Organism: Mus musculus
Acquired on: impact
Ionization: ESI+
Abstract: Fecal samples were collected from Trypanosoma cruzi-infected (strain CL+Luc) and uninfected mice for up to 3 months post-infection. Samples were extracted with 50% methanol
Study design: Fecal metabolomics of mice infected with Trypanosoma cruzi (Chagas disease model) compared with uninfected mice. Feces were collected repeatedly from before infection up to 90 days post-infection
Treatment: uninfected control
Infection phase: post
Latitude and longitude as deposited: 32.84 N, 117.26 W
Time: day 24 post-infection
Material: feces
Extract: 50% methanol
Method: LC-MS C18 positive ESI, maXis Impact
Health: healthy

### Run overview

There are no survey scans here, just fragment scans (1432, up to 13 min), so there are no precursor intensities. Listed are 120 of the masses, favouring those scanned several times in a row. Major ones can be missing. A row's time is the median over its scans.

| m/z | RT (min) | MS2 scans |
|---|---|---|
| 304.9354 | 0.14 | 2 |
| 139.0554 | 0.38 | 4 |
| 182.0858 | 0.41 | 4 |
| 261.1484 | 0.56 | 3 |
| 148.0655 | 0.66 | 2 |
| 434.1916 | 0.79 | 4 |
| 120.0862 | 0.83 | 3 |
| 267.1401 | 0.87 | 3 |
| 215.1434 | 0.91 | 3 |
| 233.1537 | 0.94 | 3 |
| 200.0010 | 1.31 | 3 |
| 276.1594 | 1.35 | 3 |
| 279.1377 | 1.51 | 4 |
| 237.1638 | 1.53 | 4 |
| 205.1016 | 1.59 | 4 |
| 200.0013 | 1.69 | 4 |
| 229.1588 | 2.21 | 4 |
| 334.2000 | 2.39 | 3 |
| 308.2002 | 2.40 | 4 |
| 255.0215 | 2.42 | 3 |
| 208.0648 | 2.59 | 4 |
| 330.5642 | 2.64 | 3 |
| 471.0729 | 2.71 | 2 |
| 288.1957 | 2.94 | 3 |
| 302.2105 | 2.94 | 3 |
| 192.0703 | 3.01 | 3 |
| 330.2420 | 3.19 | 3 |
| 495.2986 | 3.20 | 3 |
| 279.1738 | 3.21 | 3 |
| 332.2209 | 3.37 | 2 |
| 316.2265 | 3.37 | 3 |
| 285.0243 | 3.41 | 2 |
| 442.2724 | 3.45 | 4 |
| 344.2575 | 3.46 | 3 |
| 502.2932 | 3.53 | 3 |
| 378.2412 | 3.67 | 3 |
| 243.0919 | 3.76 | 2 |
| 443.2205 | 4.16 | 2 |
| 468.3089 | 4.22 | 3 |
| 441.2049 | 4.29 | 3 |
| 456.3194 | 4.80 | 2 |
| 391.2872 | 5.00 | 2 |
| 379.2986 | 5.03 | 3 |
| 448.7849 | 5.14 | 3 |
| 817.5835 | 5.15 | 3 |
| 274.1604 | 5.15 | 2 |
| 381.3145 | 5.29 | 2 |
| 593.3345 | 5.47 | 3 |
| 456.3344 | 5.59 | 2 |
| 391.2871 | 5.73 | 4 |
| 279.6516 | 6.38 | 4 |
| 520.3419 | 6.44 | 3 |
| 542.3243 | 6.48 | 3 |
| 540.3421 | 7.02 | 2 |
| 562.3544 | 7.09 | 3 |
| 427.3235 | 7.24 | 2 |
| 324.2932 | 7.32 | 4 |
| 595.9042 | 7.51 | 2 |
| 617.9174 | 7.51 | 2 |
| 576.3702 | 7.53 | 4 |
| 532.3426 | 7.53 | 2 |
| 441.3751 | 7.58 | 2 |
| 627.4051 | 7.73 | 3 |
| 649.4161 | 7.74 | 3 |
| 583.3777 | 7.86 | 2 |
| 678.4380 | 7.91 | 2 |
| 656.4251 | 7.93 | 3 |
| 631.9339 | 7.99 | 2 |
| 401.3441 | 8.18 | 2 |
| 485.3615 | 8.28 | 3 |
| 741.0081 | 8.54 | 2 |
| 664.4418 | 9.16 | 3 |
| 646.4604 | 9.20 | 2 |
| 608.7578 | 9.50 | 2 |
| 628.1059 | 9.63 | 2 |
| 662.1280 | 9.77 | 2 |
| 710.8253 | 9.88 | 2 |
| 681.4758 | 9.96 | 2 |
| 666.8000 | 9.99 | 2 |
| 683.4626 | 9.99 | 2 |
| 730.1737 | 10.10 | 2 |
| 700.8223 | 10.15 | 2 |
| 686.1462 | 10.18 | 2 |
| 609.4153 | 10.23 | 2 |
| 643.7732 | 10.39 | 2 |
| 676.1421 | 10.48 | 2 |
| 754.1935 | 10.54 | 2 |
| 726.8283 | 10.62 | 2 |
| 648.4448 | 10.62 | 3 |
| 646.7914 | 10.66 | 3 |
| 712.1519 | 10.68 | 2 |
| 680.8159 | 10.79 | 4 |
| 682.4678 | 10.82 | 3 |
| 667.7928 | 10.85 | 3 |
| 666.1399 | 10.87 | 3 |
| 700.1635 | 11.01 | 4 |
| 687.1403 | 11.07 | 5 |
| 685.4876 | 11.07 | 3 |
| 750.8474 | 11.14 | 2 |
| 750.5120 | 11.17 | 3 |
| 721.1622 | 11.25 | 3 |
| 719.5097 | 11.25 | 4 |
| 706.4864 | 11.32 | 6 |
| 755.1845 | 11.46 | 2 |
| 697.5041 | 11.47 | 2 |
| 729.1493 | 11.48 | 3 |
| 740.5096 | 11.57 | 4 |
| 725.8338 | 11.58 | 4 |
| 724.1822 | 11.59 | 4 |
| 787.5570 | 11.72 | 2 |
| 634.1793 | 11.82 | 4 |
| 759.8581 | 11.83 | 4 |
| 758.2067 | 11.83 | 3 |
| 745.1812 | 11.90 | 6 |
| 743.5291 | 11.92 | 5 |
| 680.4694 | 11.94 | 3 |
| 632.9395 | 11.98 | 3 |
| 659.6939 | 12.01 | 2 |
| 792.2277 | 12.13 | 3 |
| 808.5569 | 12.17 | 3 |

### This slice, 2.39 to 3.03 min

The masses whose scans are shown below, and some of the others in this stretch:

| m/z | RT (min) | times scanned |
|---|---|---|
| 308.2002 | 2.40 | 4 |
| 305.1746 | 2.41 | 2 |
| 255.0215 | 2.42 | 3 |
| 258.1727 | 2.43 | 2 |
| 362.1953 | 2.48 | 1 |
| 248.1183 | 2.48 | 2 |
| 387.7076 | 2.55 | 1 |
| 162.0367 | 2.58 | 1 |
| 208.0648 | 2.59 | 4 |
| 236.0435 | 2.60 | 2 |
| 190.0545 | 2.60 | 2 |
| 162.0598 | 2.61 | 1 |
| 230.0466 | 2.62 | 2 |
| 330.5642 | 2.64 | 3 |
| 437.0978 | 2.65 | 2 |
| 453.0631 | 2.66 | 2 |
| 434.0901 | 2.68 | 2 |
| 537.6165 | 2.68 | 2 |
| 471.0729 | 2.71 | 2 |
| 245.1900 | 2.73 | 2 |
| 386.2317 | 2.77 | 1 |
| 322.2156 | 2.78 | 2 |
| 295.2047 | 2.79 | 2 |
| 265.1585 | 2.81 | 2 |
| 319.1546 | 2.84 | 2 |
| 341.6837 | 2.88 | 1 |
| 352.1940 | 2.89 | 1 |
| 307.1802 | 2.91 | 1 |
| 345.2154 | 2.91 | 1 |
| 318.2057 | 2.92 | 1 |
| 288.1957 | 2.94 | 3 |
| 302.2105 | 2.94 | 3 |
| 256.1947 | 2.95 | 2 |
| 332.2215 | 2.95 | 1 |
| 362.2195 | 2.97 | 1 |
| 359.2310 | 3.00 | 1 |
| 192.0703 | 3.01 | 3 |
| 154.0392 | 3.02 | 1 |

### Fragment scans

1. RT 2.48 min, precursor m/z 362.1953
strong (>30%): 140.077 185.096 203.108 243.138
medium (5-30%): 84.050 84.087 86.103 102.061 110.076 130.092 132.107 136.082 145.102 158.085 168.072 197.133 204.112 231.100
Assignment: Ion C15H28N3O7+, likely [M+H]+ of C15H27N3O7; structure open.

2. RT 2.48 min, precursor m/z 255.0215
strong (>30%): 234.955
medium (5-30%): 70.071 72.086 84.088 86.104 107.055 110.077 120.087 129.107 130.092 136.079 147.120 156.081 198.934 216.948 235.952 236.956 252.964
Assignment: Likely inorganic or metal-containing ion. Confidence 0.80.

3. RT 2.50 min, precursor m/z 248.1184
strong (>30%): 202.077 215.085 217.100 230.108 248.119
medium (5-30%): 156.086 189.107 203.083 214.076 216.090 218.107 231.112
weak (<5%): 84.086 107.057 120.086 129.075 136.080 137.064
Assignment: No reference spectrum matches. No formula scored well. Precursor loses H2O to 230.108, CH2O to 218.107, C2H6O to 202.077.

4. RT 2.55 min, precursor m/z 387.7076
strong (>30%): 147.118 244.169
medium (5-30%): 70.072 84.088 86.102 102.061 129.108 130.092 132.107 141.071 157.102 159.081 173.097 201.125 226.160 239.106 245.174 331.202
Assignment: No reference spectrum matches. No formula scored well. Small ions: 157.102 C12H13+, 147.118 C11H15+, 141.071 C11H9+.

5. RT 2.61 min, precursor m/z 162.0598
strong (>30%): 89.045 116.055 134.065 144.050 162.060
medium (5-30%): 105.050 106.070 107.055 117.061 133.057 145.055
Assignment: Ion C6H12NO2S+, likely [M+H]+ of C6H11NO2S; structure open. This scan alone may not settle the call. Confidence 0.77.
Annotated peaks:
  106.070 = C4H12NS+ (C2O2 lost)
  107.055 = C4H11OS+ (C2HNO lost)
  116.055 = C5H10NS+ (CH2O2 lost)
  134.065 = C5H12NOS+ (CO lost)
  144.050 = C6H10NOS+ (H2O lost)
  162.060 = precursor

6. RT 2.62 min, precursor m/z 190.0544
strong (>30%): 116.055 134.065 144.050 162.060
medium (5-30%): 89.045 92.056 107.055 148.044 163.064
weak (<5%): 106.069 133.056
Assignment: Likely metal adduct ion. Confidence 0.68.

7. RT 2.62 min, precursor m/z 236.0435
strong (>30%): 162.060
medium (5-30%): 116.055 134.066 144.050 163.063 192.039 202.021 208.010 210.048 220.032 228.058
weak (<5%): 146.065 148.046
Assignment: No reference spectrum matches. Ranked ion formulas (unconfirmed): C8H14NO3S2+, score 0.14.

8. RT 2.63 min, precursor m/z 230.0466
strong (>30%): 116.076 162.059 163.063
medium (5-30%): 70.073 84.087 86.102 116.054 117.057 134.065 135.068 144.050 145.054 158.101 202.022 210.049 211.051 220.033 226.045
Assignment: Ion formula probably C7H13NNaO4S+. Another ion of the same compound would help confirm this. Much of the strong signal is not assigned to this ion.

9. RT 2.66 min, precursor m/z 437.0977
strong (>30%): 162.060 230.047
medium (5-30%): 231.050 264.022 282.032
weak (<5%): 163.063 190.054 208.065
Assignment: Ion formula probably C20H18N2NaO8+. Confidence 0.87.
Annotated peaks:
  230.047 = C12H8NO4+

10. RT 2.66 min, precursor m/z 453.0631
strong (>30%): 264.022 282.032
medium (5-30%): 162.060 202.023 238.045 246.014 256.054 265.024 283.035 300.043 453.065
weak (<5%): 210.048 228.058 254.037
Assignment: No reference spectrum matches. Ranked ion formulas (unconfirmed): C18H17N2O10S+, score 0.11.

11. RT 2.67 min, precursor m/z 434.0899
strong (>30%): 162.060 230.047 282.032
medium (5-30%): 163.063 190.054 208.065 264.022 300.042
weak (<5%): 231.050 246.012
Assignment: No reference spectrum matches. Ranked ion formulas (unconfirmed): C15H20N3O10S+, score 0.16.

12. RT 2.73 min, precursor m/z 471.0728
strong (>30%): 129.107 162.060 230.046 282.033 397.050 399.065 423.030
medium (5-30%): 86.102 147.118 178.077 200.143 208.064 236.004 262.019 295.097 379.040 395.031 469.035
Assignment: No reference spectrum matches. Ranked ion formulas (unconfirmed): C18H19N2O11S+, score 0.19.

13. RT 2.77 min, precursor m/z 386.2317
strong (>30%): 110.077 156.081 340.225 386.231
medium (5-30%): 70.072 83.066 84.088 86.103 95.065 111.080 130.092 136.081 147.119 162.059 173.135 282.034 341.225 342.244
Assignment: Ion formula probably C18H32N3O6+. This scan alone may not settle the call.

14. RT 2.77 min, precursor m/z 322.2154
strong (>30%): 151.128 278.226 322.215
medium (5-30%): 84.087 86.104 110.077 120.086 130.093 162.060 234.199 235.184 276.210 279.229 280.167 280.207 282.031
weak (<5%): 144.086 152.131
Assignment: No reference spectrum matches. No formula scored well. Precursor loses C2H2O to 280.207, C3H6 to 280.167, CO2 to 278.226, CH2O2 to 276.210.

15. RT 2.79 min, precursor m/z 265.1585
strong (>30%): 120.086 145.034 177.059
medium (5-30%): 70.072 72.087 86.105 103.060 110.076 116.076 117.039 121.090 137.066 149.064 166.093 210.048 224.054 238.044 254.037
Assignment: Ion C14H21N2O3+, likely [M+H]+ of C14H20N2O3; structure open. Much of the strong signal is not assigned to this ion.

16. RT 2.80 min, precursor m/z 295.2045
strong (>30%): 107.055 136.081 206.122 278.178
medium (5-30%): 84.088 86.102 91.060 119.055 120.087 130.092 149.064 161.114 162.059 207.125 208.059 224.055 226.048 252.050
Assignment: Ion formula probably C16H27N2O3+. The call may need more than this one scan. Much of the strong signal is not assigned to this ion.

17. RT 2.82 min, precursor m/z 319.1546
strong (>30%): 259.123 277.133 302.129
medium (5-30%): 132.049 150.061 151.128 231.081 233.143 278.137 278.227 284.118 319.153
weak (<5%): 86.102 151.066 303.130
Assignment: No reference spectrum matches. No formula scored well. Precursor loses NH3 to 302.129, H2O + NH3 to 284.118.

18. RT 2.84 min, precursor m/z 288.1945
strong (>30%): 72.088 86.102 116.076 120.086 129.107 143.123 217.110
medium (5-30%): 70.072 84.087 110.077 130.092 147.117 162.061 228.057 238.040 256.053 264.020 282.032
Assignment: Ion formula probably C13H26N3O4+. This scan alone may not settle the call. Much of the strong signal is not assigned to this ion.

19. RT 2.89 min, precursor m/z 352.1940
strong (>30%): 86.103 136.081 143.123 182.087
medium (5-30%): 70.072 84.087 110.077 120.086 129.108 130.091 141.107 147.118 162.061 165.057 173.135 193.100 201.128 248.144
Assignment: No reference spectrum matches. No formula scored well. Small ions: 147.118 C11H15+.

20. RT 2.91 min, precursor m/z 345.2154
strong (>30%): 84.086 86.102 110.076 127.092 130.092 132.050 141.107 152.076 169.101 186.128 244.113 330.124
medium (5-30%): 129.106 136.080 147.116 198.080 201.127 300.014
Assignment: Ion formula probably C15H29N4O5+. Much of the strong signal is not assigned to this ion.

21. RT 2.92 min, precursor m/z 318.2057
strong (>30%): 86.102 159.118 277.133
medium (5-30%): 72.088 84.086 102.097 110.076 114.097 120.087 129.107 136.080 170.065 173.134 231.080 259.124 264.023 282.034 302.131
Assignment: Ion formula probably C14H28N3O5+. This scan alone may not settle the call. Much of the strong signal is not assigned to this ion.

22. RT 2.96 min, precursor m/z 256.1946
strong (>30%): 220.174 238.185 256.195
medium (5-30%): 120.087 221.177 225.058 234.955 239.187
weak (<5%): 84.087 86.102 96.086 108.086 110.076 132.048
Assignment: Ion formula probably C14H26NO3+. This scan alone may not settle the call.

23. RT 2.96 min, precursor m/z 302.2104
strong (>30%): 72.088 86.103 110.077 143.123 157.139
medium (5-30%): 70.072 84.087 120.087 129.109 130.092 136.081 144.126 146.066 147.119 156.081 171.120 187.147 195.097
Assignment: Ion formula probably C14H28N3O4+. Much of the strong signal is not assigned to this ion.

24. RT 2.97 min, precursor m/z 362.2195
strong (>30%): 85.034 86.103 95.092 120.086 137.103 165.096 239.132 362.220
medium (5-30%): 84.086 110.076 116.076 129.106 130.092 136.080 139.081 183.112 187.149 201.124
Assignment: Ion formula probably C17H32NO7+. This scan alone may not settle the call. Much of the strong signal is not assigned to this ion.

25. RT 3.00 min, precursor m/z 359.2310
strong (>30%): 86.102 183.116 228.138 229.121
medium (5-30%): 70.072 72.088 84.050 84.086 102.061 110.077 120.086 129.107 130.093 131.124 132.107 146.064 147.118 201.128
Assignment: Ion formula C16H31N4O5+; adduct and structure open. This scan alone may not settle the call. Much of the strong signal is not assigned to this ion.

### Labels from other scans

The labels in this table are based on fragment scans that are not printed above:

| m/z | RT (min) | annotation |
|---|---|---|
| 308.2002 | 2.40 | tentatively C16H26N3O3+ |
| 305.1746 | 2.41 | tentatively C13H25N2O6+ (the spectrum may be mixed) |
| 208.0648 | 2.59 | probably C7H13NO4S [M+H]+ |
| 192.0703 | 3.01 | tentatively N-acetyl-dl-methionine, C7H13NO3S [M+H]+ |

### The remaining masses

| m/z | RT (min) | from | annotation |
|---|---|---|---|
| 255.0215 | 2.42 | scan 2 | probably an inorganic or metal-containing ion |
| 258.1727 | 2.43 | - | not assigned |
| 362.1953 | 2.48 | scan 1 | probably C15H27N3O7 [M+H]+ |
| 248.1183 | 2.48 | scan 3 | not assigned |
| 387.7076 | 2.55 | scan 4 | not assigned |
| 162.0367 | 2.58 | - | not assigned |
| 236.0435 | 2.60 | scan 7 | not assigned |
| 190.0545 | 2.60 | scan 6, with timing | probably [M+H-H2O]+ of the molecule that gives 208.0648 (C7H13NO4S) |
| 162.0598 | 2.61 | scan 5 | probably C6H11NO2S [M+H]+ |
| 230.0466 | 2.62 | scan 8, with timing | probably [M+Na]+ of the molecule that gives 208.0648 (C7H13NO4S) |
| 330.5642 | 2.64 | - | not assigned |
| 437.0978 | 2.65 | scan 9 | tentatively C20H18N2NaO8+ |
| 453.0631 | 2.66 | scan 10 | not assigned |
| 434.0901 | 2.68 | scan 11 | not assigned |
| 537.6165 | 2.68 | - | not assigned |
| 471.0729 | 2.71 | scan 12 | not assigned |
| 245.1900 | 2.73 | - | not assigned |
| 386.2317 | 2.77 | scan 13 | tentatively C18H32N3O6+ |
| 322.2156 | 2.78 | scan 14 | not assigned |
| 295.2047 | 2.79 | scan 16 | tentatively C16H27N2O3+ (the spectrum may be mixed) |
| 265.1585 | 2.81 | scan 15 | probably C14H20N2O3 [M+H]+ (the spectrum may be mixed) |
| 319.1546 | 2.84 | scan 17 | not assigned |
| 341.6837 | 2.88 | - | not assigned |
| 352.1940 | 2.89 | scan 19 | not assigned |
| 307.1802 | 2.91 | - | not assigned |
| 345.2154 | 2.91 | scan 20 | tentatively C15H29N4O5+ (the spectrum may be mixed) |
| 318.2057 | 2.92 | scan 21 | tentatively C14H28N3O5+ (the spectrum may be mixed) |
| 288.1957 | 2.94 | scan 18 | tentatively C13H26N3O4+ (the spectrum may be mixed) |
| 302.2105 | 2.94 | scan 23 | tentatively C14H28N3O4+ (the spectrum may be mixed) |
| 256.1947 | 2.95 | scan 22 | tentatively C14H26NO3+ |
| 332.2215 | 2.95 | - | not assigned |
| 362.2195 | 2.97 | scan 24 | tentatively C17H32NO7+ (the spectrum may be mixed) |
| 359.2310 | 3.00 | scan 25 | probably C16H31N4O5+ (the spectrum may be mixed) |
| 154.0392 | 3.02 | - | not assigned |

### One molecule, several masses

- At 2.59 min, 3 masses probably come from one molecule, C7H13NO4S: 208.0648 [M+H]+, 230.0466 [M+Na]+ and 190.0545 [M+H-H2O]+.